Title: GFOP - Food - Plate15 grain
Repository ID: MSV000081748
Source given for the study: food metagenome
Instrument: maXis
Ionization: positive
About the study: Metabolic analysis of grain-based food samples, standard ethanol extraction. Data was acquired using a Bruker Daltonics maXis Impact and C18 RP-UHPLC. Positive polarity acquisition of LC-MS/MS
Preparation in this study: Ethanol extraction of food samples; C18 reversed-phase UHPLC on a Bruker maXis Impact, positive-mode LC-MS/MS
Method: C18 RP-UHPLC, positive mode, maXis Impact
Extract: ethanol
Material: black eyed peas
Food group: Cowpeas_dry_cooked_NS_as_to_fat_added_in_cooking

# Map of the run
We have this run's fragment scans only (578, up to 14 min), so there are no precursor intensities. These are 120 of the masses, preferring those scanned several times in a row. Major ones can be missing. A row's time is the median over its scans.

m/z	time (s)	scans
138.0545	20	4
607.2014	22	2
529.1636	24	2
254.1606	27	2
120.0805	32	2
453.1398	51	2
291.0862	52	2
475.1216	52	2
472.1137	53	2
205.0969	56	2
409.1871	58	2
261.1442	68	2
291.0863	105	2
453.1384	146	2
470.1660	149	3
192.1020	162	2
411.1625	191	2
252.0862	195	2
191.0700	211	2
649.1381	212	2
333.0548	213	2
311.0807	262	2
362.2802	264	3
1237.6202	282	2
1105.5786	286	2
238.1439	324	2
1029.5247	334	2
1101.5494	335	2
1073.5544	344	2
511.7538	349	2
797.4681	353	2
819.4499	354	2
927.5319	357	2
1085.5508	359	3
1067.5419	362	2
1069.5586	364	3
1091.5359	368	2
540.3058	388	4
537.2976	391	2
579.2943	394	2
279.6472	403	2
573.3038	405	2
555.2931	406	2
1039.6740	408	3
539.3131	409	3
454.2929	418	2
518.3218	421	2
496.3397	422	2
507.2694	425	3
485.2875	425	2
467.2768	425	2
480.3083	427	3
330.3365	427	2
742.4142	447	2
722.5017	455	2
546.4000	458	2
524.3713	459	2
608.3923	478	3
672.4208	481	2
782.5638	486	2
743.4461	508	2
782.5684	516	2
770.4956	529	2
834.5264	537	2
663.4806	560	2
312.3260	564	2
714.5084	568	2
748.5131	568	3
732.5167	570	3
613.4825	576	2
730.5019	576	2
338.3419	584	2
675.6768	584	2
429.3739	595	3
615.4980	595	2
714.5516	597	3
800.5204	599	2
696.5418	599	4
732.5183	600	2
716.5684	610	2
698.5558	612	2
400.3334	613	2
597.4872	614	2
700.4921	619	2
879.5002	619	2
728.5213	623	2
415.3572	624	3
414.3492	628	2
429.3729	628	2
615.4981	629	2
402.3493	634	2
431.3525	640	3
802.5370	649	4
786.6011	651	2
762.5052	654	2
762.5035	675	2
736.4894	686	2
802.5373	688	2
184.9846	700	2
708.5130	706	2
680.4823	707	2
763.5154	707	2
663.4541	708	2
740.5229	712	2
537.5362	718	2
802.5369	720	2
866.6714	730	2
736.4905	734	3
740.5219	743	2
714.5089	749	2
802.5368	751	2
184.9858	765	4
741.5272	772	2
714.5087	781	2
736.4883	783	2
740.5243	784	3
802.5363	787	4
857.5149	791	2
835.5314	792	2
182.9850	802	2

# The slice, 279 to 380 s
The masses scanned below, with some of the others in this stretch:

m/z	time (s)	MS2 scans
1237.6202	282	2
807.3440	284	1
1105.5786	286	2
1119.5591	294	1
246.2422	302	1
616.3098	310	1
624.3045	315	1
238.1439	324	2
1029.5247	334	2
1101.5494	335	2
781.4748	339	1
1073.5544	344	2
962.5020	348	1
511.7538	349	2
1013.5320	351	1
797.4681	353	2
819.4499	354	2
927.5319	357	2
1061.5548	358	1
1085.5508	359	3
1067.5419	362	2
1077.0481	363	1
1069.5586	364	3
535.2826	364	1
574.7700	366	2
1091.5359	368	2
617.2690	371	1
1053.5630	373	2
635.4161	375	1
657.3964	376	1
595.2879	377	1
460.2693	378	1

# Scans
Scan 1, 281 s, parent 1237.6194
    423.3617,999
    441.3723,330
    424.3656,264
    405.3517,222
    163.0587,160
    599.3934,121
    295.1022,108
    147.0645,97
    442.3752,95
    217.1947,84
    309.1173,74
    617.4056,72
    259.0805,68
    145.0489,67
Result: Ion C59H97O27+, likely [M+H]+ of C59H96O27; structure open.
Peaks:
- 145.0489: C6H9O4+
- 147.0645: C6H11O4+
- 217.1947: C16H25+
- 259.0805: C11H15O7+
- 295.1022: C11H19O9+
- 309.1173: C12H21O9+
- 405.3517: C30H45+
- 423.3617: C30H47O+
- 441.3723: C30H49O2+
Possible structures for C59H96O27 [M+H]+ (probability):
- CC1OC(OC2C(OC3C(C(=O)O)OC(OC4CCC5(C)C(CCC6(C)C5CCC57OCC8(CCC(C)(C)CC85)C(O)CC67C)C4(C)C)C(OC4OC(CO)C(OC5OC(CO)C(O)C5O)C(O)C4O)C3O)OC(CO)C(O)C2O)C(O)C(O)C1O (0.07)
- CC1OC(OC2C(OC3C(O)C(C(=O)O)OC(OC4CCC5(C)C(CCC6(C)C5CCC57OCC8(CCC(C)(C)CC85)C(O)CC67C)C4(C)C)C3OC3OC(CO)C(OC4OCC(O)C(O)C4O)C(O)C3O)OC(CO)C(O)C2O)C(O)C(O)C1O (0.06)
- CC1OC(OC2C(OC3C(OC4CCC5(C)C(CCC6(C)C5CC=C5C7CC(C)(C)CC(OC8OCC(O)C(O)C8OC8OC(CO)C(O)C(O)C8O)C7(C)CCC56C)C4(C)CO)OC(C(=O)O)C(O)C3O)OC(CO)C(O)C2O)C(O)C(O)C1O (0.04)
- something else (0.83)

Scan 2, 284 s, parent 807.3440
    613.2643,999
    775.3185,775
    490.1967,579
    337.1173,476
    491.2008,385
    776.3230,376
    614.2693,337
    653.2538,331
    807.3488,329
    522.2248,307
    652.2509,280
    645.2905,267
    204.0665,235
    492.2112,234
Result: [M+H]+ of C41H50N4O13; a weak lead is C=CC1=C(C)C(Cc2[nH]c(C3c4[nH]c(Cc5[nH]c(C=O)c(C)c5CCOC5OC(CO)C(O)C(O)C5O)c(C)c4C(=O)C3C(=O)OC)c(CCC(=O)O)c2C)NC1=O or something close to it.
Peaks:
- 337.1173: C19H17N2O4+
- 490.1967: C27H28N3O6+
- 491.2008: C24H31N2O9+
- 492.2112: C27H30N3O6+
- 645.2905: C35H41N4O8+ (loss of C6H10O5)
- 775.3185: C40H47N4O12+ (loss of CH4O)
- 807.3488: C41H51N4O13+ precursor

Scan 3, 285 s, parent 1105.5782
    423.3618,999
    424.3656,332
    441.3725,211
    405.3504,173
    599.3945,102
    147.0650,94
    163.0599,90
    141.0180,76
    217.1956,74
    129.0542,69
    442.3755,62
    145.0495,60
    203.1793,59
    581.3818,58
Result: Ion C54H89O23+, likely [M+H]+ of C54H88O23; structure open. Class: Prenol lipids.
Peaks:
- 129.0542: C6H9O3+
- 141.0180: C6H5O4+
- 145.0495: C6H9O4+
- 147.0650: C6H11O4+
- 163.0599: C6H11O5+
- 203.1793: C15H23+
- 217.1956: C16H25+
- 405.3504: C30H45+
- 423.3618: C30H47O+
- 441.3725: C30H49O2+
Possible structures for C54H88O23 [M+H]+ (probability):
- Primulic acid, CC1OC(OC2C(OC3CCC4(C)C(CCC5(C)C4CC=C4C6CC(C)(C)CCC6(CO)C(O)CC45C)C3(C)C)OC(C(=O)O)C(OC3OC(COC4OC(CO)C(O)C(O)C4O)C(O)C(O)C3O)C2O)C(O)C(O)C1O (0.09)
- CC1OC(OC2C(OC3OC(CO)C(O)C(O)C3OC3OC(CO)C(O)C(O)C3O)OC(C(=O)OC3CCC4(C)C(CCC5(C)C4CC=C4C6CC(C)(C)CCC6(CO)C(O)CC45C)C3(C)C)C(O)C2O)C(O)C(O)C1O (0.07)
- CC1OC(OC2C(OC3C(OC4C(OC5CCC6(C)C(CCC7(C)C6CC=C6C8CC(C)(C)CC(O)C8(C)CCC67C)C5(C)CO)OC(C(=O)O)C(O)C4O)OC(CO)C(O)C3O)OC(CO)C(O)C2O)C(O)C(O)C1O (0.05)
- Comploside II, CC1OC(OC2C(OC3C(OC4CCC5(C)C(CCC6(C)C5CC=C5C7CC(C)(C)CC(OC8OC(CO)C(O)C(O)C8O)C7(C)CCC56C)C4(C)CO)OC(C(=O)O)C(O)C3O)OC(CO)C(O)C2O)C(O)C(O)C1O (0.05)
- something else (0.74)

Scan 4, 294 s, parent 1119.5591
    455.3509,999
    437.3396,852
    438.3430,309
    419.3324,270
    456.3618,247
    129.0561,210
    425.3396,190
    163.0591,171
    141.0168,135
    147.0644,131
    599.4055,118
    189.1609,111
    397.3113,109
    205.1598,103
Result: Ion C54H87O24+, likely [M+H]+ of C54H86O24; structure open. Class: Prenol lipids.
Peaks:
- 147.0644: C6H11O4+
- 163.0591: C6H11O5+
- 397.3113: C27H41O2+
- 425.3396: C29H45O2+
- 437.3396: C30H45O2+
- 455.3509: C30H47O3+
Possible structures for C54H86O24 [M+H]+ (probability):
- CC1OC(OC2C(OC3C(OC4CCC5(C)C(CCC6(C)C5CC=C5C7CC(C)(COC8OC(CO)C(O)C(O)C8O)CC(=O)C7(C)CCC56C)C4(C)CO)OC(C(=O)O)C(O)C3O)OC(CO)C(O)C2O)C(O)C(O)C1O (0.18)
- something else (0.82)

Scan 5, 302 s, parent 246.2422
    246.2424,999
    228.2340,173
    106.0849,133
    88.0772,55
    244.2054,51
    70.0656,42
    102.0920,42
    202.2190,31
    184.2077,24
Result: Composition C14H32NO2+; not identified further. A better scan would help confirm this.

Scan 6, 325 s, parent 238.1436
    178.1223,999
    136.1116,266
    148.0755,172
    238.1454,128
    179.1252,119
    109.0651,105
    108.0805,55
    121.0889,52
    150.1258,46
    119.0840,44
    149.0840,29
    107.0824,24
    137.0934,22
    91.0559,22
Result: Ion C13H20NO3+, likely [M+H]+ of C13H19NO3; structure open.
Peaks:
- 108.0805: C7H10N+ (loss of C6H10O3)
- 109.0651: C7H9O+ (loss of C6H11NO2)
- 136.1116: C9H14N+ (loss of C4H6O3)
- 148.0755: C9H10NO+ (loss of C4H10O2)
- 178.1223: C11H16NO+ (loss of C2H4O2)
- 238.1454: C13H20NO3+ precursor

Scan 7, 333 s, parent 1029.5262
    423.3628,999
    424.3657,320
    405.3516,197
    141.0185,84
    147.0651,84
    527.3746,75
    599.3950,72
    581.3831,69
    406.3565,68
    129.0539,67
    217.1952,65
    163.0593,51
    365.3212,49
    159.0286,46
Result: [M+H]+ of C51H80O21: Pisumsaponin I, CC1OC(OC2C(OC3C(OC4CCC5(C)C(CCC6(C)C5CC=C5C7CC(C)(C)CC(OC(=O)CC(=O)O)C7(C)CCC56C)C4(C)CO)OC(C(=O)O)C(O)C3O)OC(CO)C(O)C2O)C(O)C(O)C1O, or an isomer much like it.
Peaks:
- 129.0539: C6H9O3+
- 141.0185: C6H5O4+
- 147.0651: C6H11O4+
- 159.0286: C6H7O5+
- 163.0593: C6H11O5+
- 217.1952: C16H25+
- 365.3212: C27H41+
- 405.3516: C30H45+
- 423.3628: C30H47O+
- 581.3831: C36H53O6+
- 599.3950: C36H55O7+

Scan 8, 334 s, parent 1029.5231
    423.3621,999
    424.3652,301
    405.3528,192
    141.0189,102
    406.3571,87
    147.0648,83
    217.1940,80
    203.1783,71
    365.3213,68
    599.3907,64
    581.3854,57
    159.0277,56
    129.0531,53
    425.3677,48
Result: [M+H]+ of C51H80O21; probably Pisumsaponin I, CC1OC(OC2C(OC3C(OC4CCC5(C)C(CCC6(C)C5CC=C5C7CC(C)(C)CC(OC(=O)CC(=O)O)C7(C)CCC56C)C4(C)CO)OC(C(=O)O)C(O)C3O)OC(CO)C(O)C2O)C(O)C(O)C1O or a near isomer.
Peaks:
- 141.0189: C6H5O4+
- 147.0648: C6H11O4+
- 159.0277: C6H7O5+
- 203.1783: C15H23+
- 217.1940: C16H25+
- 365.3213: C27H41+
- 405.3528: C30H45+
- 423.3621: C30H47O+
- 581.3854: C36H53O6+
Possible structures for C51H80O21 [M+H]+ (probability):
- Pisumsaponin I, CC1OC(OC2C(OC3C(OC4CCC5(C)C(CCC6(C)C5CC=C5C7CC(C)(C)CC(OC(=O)CC(=O)O)C7(C)CCC56C)C4(C)CO)OC(C(=O)O)C(O)C3O)OC(CO)C(O)C2O)C(O)C(O)C1O (0.08)
- 3-(4'O-Malonyl)Rha(1-2)Gal(1-2)GluA-Soyasaponenol B( NMR), CC1OC(OC2C(OC3C(OC4CCC5(C)C(CCC6(C)C5CC=C5C7CC(C)(C)CC(O)C7(C)CCC56C)C4(C)CO)OC(C(=O)O)C(O)C3O)OC(CO)C(O)C2O)C(O)C(O)C1OC(=O)CC(=O)O (0.06)
- something else (0.86)

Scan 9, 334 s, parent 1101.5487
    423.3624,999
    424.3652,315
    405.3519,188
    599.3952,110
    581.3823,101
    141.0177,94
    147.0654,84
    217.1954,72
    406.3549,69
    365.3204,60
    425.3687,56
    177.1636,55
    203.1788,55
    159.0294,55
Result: Best ion formula, uncertain: C54H85O23+.
Peaks:
- 141.0177: C6H5O4+
- 147.0654: C6H11O4+
- 159.0294: C6H7O5+
- 177.1636: C13H21+
- 203.1788: C15H23+
- 217.1954: C16H25+
- 365.3204: C27H41+
- 405.3519: C30H45+
- 423.3624: C30H47O+

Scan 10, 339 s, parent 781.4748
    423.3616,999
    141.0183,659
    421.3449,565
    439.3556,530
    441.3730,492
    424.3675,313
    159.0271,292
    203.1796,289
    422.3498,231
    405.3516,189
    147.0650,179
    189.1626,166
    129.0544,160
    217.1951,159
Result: Ion C42H69O13+, likely [M+H]+ of C42H68O13; structure open. Class: Prenol lipids.
Peaks:
- 129.0544: C6H9O3+
- 141.0183: C6H5O4+
- 147.0650: C6H11O4+
- 189.1626: C14H21+
- 203.1796: C15H23+
- 217.1951: C16H25+
- 405.3516: C30H45+
- 421.3449: C30H45O+
- 423.3616: C30H47O+
- 439.3556: C30H47O2+
- 441.3730: C30H49O2+

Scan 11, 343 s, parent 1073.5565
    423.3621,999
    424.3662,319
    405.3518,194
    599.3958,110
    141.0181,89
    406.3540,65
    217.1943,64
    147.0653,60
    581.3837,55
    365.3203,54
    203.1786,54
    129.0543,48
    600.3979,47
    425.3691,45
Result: Ion C53H85O22+, likely [M+H]+ of C53H84O22; structure open.
Peaks:
- 129.0543: C6H9O3+
- 141.0181: C6H5O4+
- 147.0653: C6H11O4+
- 203.1786: C15H23+
- 217.1943: C16H25+
- 365.3203: C27H41+
- 405.3518: C30H45+
- 423.3621: C30H47O+
- 599.3958: C36H55O7+

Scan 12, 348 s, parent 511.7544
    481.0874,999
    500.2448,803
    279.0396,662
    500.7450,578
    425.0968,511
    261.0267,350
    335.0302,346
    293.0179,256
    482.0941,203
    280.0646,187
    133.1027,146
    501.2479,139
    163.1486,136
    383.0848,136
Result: Fragments with one fitting formula: 163.1486 C12H19+.

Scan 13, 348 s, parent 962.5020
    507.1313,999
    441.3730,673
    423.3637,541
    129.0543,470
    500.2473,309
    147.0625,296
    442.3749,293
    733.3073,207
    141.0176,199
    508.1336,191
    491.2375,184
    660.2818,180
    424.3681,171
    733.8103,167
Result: Fragments with one fitting formula: 129.0543 C6H9O3+.

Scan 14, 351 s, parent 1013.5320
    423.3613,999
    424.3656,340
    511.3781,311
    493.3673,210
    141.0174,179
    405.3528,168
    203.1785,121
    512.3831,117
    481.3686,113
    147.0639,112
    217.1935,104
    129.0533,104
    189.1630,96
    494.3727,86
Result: Ion C51H81O20+, likely [M+H]+ of C51H80O20; structure open.
Peaks:
- 141.0174: C6H5O4+
- 189.1630: C14H21+
- 203.1785: C15H23+
- 405.3528: C30H45+
- 423.3613: C30H47O+
- 481.3686: C32H49O3+
- 493.3673: C33H49O3+
- 511.3781: C33H51O4+
Possible structures for C51H80O20 [M+H]+ (probability):
- CC1OC(OC2C(OC3C(OC4CCC5(C)C(CCC6(C)C5CC=C5C7CC(C)(C)CC(OC=CC(=O)O)C7(C)CCC56C)C4(C)CO)OC(C(=O)O)C(O)C3O)OC(CO)C(O)C2O)C(O)C(O)C1O (0.45)
- something else (0.55)

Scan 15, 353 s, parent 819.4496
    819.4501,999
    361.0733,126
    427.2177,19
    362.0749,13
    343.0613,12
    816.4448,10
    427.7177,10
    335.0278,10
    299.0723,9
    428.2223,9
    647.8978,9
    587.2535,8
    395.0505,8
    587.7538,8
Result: [M+Na]+ of C42H68O14; a weak lead is Soyasaponin III, CC1(C)CC(O)C2(C)CCC3(C)C(=CCC4C5(C)CCC(OC6OC(C(=O)O)C(O)C(O)C6OC6OC(CO)C(O)C(O)C6O)C(C)(CO)C5CCC43C)C2C1 or something close to it.
Peaks:
- 299.0723: C11H16NaO8+
- 361.0733: C12H18NaO11+
- 427.2177: C18H35O11+
- 819.4501: C42H68NaO14+ precursor

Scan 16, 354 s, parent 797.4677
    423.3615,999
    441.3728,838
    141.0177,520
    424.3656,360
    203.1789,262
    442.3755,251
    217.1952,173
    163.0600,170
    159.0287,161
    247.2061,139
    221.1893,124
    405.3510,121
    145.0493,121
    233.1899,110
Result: Comes out with scan 15, and the two masses fit one molecule, C42H68O14, as [M+Na]+ there and [M+H]+ here. [M+H]+ of C42H68O14; a weak lead is Soyasaponin III, CC1(C)CC(O)C2(C)CCC3(C)C(=CCC4C5(C)CCC(OC6OC(C(=O)O)C(O)C(O)C6OC6OC(CO)C(O)C(O)C6O)C(C)(CO)C5CCC43C)C2C1 or something close to it.
Peaks:
- 141.0177: C6H5O4+
- 145.0493: C6H9O4+
- 159.0287: C6H7O5+
- 163.0600: C6H11O5+
- 203.1789: C15H23+
- 217.1952: C16H25+
- 221.1893: C15H25O+
- 233.1899: C16H25O+
- 247.2061: C17H27O+
- 405.3510: C30H45+
- 423.3615: C30H47O+
- 441.3728: C30H49O2+

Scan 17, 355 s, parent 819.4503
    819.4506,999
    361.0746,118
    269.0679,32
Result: [M+Na]+ of C42H68O14; a weak lead is Soyasaponin III, CC1(C)CC(O)C2(C)CCC3(C)C(=CCC4C5(C)CCC(OC6OC(C(=O)O)C(O)C(O)C6OC6OC(CO)C(O)C(O)C6O)C(C)(CO)C5CCC43C)C2C1 or something close to it. A better scan would help confirm this.

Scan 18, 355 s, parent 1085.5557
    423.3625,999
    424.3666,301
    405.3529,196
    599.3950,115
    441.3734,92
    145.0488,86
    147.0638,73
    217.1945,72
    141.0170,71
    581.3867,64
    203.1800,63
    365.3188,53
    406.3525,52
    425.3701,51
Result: Composition C54H85O22+; not identified further.
Peaks:
- 145.0488: C6H9O4+
- 203.1800: C15H23+
- 217.1945: C16H25+
- 365.3188: C27H41+
- 423.3625: C30H47O+
- 441.3734: C30H49O2+
- 599.3950: C36H55O7+
Possible structures for C54H84O22 [M+H]+ (probability):
- CC1=C(O)C(=O)CC(OC2CC(C)(C)CC3C4=CCC5C6(C)CCC(OC7OC(C(=O)O)C(O)C(O)C7OC7OC(CO)C(O)C(O)C7OC7OC(CO)C(O)C(O)C7O)C(C)(CO)C6CCC5(C)C4(C)CCC23C)O1 (0.11)
- something else (0.89)

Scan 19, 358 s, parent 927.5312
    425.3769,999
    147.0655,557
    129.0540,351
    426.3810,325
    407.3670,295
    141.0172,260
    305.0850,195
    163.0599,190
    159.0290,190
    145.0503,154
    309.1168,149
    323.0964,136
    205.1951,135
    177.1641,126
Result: Ion C48H79O17+, likely [M+H]+ of C48H78O17; structure open.
Peaks:
- 129.0540: C6H9O3+
- 141.0172: C6H5O4+
- 145.0503: C6H9O4+
- 147.0655: C6H11O4+
- 159.0290: C6H7O5+
- 163.0599: C6H11O5+
- 177.1641: C13H21+
- 205.1951: C15H25+
- 309.1168: C12H21O9+
- 323.0964: C12H19O10+
- 407.3670: C30H47+
- 425.3769: C30H49O+

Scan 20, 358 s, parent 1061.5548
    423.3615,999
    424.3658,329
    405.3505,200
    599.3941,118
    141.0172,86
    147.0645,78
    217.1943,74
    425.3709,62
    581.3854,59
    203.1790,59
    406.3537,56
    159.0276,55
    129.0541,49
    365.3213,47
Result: Ion C52H85O22+, likely [M+H]+ of C52H84O22; structure open.
Peaks:
- 129.0541: C6H9O3+
- 141.0172: C6H5O4+
- 147.0645: C6H11O4+
- 203.1790: C15H23+
- 217.1943: C16H25+
- 365.3213: C27H41+
- 405.3505: C30H45+
- 423.3615: C30H47O+
- 599.3941: C36H55O7+

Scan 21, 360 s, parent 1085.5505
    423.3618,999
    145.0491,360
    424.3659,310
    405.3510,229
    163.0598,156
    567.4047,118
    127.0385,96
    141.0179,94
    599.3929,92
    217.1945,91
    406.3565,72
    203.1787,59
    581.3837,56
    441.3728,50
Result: [M+H]+ of C54H84O22; probably CC1=C(O)C(=O)CC(OC2CC(C)(C)CC3C4=CCC5C6(C)CCC(OC7OC(C(=O)O)C(O)C(O)C7OC7OC(CO)C(O)C(O)C7OC7OC(CO)C(O)C(O)C7O)C(C)(CO)C6CCC5(C)C4(C)CCC23C)O1 or a near isomer.
Peaks:
- 127.0385: C6H7O3+
- 141.0179: C6H5O4+
- 145.0491: C6H9O4+
- 163.0598: C6H11O5+
- 203.1787: C15H23+
- 217.1945: C16H25+
- 405.3510: C30H45+
- 423.3618: C30H47O+
- 441.3728: C30H49O2+
- 599.3929: C36H55O7+

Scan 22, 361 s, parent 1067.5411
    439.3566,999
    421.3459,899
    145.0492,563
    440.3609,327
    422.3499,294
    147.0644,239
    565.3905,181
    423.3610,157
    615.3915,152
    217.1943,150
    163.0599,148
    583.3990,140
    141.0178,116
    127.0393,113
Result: Best ion formula, uncertain: C54H83O21+.
Peaks:
- 127.0393: C6H7O3+
- 141.0178: C6H5O4+
- 145.0492: C6H9O4+
- 147.0644: C6H11O4+
- 163.0599: C6H11O5+
- 217.1943: C16H25+
- 421.3459: C30H45O+
- 423.3610: C30H47O+
- 439.3566: C30H47O2+

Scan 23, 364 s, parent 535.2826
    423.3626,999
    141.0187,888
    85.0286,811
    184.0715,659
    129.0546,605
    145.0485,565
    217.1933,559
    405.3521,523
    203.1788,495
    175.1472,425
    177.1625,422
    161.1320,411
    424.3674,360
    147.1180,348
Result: Fragments with one fitting formula: 161.1320 C12H17+, 141.0187 C6H5O4+, 129.0546 C6H9O3+, 85.0286 C4H5O2+.

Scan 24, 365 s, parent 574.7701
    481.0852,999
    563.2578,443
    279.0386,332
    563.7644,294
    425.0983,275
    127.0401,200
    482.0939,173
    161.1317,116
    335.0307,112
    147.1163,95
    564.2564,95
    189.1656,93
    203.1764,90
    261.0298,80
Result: Fragments with one fitting formula: 161.1317 C12H17+, 147.1163 C11H15+.

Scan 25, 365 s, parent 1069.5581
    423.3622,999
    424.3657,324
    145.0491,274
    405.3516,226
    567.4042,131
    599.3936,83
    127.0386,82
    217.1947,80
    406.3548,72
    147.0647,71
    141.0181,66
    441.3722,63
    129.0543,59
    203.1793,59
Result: [M+H]+ of C54H84O21; probably Soyasaponin bg, CC1=C(O)C(=O)CC(OC2CC(C)(C)CC3C4=CCC5C6(C)CCC(OC7OC(C(=O)O)C(O)C(O)C7OC7OC(CO)C(O)C(O)C7OC7OC(C)C(O)C(O)C7O)C(C)(CO)C6CCC5(C)C4(C)CCC23C)O1 or a near isomer.
Peaks:
- 127.0386: C6H7O3+
- 129.0543: C6H9O3+
- 141.0181: C6H5O4+
- 145.0491: C6H9O4+
- 147.0647: C6H11O4+
- 203.1793: C15H23+
- 217.1947: C16H25+
- 405.3516: C30H45+
- 423.3622: C30H47O+
- 441.3722: C30H49O2+
- 599.3936: C36H55O7+

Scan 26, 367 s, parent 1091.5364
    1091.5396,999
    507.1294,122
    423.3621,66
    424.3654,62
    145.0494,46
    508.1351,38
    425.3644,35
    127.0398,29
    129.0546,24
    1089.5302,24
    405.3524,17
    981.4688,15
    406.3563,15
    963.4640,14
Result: [M+Na]+ of C54H84O21; a weak lead is Soyasaponin bg, CC1=C(O)C(=O)CC(OC2CC(C)(C)CC3C4=CCC5C6(C)CCC(OC7OC(C(=O)O)C(O)C(O)C7OC7OC(CO)C(O)C(O)C7OC7OC(C)C(O)C(O)C7O)C(C)(CO)C6CCC5(C)C4(C)CCC23C)O1 or something close to it.
Peaks:
- 127.0398: C6H7O3+
- 129.0546: C6H9O3+
- 145.0494: C6H9O4+
- 405.3524: C30H45+
- 423.3621: C30H47O+
- 424.3654: C28H49NaO+•
- 1091.5396: C54H84NaO21+ precursor

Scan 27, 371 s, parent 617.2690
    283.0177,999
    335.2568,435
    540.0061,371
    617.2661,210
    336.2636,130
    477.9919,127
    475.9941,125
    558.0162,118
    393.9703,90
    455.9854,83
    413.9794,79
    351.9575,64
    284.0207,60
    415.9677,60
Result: Ion C27H47NaO12P+, likely [M+Na]+ of C27H47O12P; structure open.
Peaks:
- 283.0177: C6H13NaO9P+
- 335.2568: C21H35O3+
- 617.2661: C27H47NaO12P+ precursor

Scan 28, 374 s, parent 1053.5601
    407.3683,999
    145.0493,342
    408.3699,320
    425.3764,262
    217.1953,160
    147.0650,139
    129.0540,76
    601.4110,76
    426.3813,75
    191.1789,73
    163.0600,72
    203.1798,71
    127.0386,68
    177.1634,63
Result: [M+H-2H2O]+ of C54H88O22; a weak lead is CC1OC(OC2C(OC3C(OC4CCC5(C)C(CCC6(C)C5CC=C5C7CC(C)(C)CC(O)C7(C)CCC56C)C4(C)C)OC(C(=O)O)C(O)C3O)OC(CO)C(O)C2OC2OC(CO)C(O)C(O)C2O)C(O)C(O)C1O or something close to it.
Peaks:
- 127.0386: C6H7O3+
- 129.0540: C6H9O3+
- 145.0493: C6H9O4+
- 147.0650: C6H11O4+
- 163.0600: C6H11O5+
- 177.1634: C13H21+
- 191.1789: C14H23+
- 203.1798: C15H23+
- 217.1953: C16H25+
- 407.3683: C30H47+
- 425.3764: C30H49O+
- 601.4110: C36H57O7+
Possible structures for C54H88O22 [M+H-2H2O]+ (probability):
- CC1OC(OC2C(OC3C(OC4CCC5(C)C(CCC6(C)C5CC=C5C7CC(C)(C)CC(O)C7(C)CCC56C)C4(C)C)OC(C(=O)O)C(O)C3O)OC(CO)C(O)C2OC2OC(CO)C(O)C(O)C2O)C(O)C(O)C1O (0.08)
- CC1OC(OC2C(OC3C(OC4CCC5(C)C(CCC6(C)C5CC=C5C7CC(C)(C)CC(OC8OC(CO)C(O)C(O)C8O)C7(C)CCC56C)C4(C)C)OC(C(=O)O)C(O)C3O)OC(CO)C(O)C2O)C(O)C(O)C1O (0.05)
- something else (0.87)

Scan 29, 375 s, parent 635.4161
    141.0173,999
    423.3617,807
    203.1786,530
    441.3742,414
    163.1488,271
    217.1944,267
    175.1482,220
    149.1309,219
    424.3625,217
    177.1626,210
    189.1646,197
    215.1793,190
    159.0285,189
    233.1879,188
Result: Ion C36H59O9+, likely [M+H]+ of C36H58O9; structure open.
Peaks:
- 141.0173: C6H5O4+
- 159.0285: C6H7O5+
- 163.1488: C12H19+
- 175.1482: C13H19+
- 177.1626: C13H21+
- 203.1786: C15H23+
- 215.1793: C16H23+
- 217.1944: C16H25+
- 423.3617: C30H47O+
Possible structures for C36H58O9 [M+H]+ (probability):
- soyasapogenol B 3-O-beta-glucuronide, CC1(C)CC(O)C2(C)CCC3(C)C(=CCC4C5(C)CCC(OC6OC(C(=O)O)C(O)C(O)C6O)C(C)(CO)C5CCC43C)C2C1 (0.17)
- something else (0.83)

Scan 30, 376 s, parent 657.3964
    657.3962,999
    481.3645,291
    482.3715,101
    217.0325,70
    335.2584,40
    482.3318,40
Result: Comes out with scan 29, and the two masses fit one molecule, C36H58O9, as [M+H]+ there and [M+Na]+ here. The ion is then C36H58NaO9+.
Peaks:
- 217.0325: C6H10NaO7+
- 335.2584: C21H35O3+
- 481.3645: C30H50NaO3+ (loss of C6H8O6)
- 482.3715: C30H51NaO3+•
- 657.3962: C36H58NaO9+ precursor

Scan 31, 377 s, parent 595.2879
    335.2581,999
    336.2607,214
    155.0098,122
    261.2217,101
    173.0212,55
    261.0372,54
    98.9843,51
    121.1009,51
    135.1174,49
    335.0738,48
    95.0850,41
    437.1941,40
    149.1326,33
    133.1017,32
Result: Likely the lipid LPI 18:3 (C27H47O12P, [M+H]+).
Peaks:
- 95.0850: C7H11+
- 98.9843: H4O4P+
- 121.1009: C9H13+
- 135.1174: C10H15+
- 155.0098: C3H8O5P+
- 173.0212: C3H10O6P+
- 261.0372: C6H14O9P+
- 261.2217: C18H29O+
- 335.0738: C9H20O11P+
- 335.2581: C21H35O3+

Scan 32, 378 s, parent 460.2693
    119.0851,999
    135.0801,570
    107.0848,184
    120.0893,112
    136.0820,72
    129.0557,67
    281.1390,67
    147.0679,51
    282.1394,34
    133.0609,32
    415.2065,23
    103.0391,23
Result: Fragments with one fitting formula: 135.0801 C9H11O+, 119.0851 C9H11+, 107.0848 C8H11+. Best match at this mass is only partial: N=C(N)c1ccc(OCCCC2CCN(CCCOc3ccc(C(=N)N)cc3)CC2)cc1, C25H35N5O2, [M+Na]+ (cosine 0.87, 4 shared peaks).

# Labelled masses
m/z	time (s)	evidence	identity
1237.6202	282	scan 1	probably C59H96O27 [M+H]+
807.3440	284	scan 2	tentatively C=CC1=C(C)C(Cc2[nH]c(C3c4[nH]c(Cc5[nH]c(C=O)c(C)c5CCOC5OC(CO)C(O)C(O)C5O)c(C)c4C(=O)C3C(=O)OC)c(CCC(=O)O)c2C)NC1=O or an isomer, C41H50N4O13 [M+H]+
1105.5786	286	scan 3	probably C54H88O23 [M+H]+
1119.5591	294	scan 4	probably C54H86O24 [M+H]+
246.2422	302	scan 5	probably C14H32NO2+
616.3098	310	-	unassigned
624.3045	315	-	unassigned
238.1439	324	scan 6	probably C13H19NO3 [M+H]+
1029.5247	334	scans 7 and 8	Pisumsaponin I or an isomer, C51H80O21 [M+H]+
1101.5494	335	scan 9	tentatively C54H85O23+
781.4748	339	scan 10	probably C42H68O13 [M+H]+
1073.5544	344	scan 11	probably C53H84O22 [M+H]+
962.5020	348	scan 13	unassigned
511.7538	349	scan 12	unassigned
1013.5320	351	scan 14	probably C51H80O20 [M+H]+
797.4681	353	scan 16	tentatively Soyasaponin III or an isomer, C42H68O14 [M+H]+
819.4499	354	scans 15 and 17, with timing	probably [M+Na]+ of the molecule that gives 797.4681 (tentatively Soyasaponin III or an isomer)
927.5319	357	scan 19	probably C48H78O17 [M+H]+
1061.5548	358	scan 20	probably C52H84O22 [M+H]+
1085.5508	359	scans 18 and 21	likely CC1=C(O)C(=O)CC(OC2CC(C)(C)CC3C4=CCC5C6(C)CCC(OC7OC(C(=O)O)C(O)C(O)C7OC7OC(CO)C(O)C(O)C7OC7OC(CO)C(O)C(O)C7O)C(C)(CO)C6CCC5(C)C4(C)CCC23C)O1 or an isomer, C54H84O22 [M+H]+
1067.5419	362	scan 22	tentatively C54H83O21+
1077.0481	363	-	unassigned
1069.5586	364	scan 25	likely Soyasaponin bg or an isomer, C54H84O21 [M+H]+
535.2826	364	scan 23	unassigned
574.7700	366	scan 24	unassigned
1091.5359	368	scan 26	tentatively Soyasaponin bg or an isomer, C54H84O21 [M+Na]+
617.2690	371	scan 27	probably C27H47O12P [M+Na]+
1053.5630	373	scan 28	tentatively CC1OC(OC2C(OC3C(OC4CCC5(C)C(CCC6(C)C5CC=C5C7CC(C)(C)CC(O)C7(C)CCC56C)C4(C)C)OC(C(=O)O)C(O)C3O)OC(CO)C(O)C2OC2OC(CO)C(O)C(O)C2O)C(O)C(O)C1O or an isomer, C54H88O22 [M+H-2H2O]+
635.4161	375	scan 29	probably C36H58O9 [M+H]+
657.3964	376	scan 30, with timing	probably [M+Na]+ of the molecule that gives 635.4161 (C36H58O9)
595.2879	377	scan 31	likely LPI 18:3, C27H47O12P [M+H]+
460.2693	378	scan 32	unassigned

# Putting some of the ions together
- At 353 s, 2 masses probably come from one molecule, tentatively Soyasaponin III or an isomer (C42H68O14): 797.4681 [M+H]+ and 819.4499 [M+Na]+.
- At 375 s, 2 masses probably come from one molecule, C36H58O9: 635.4161 [M+H]+ and 657.3964 [M+Na]+.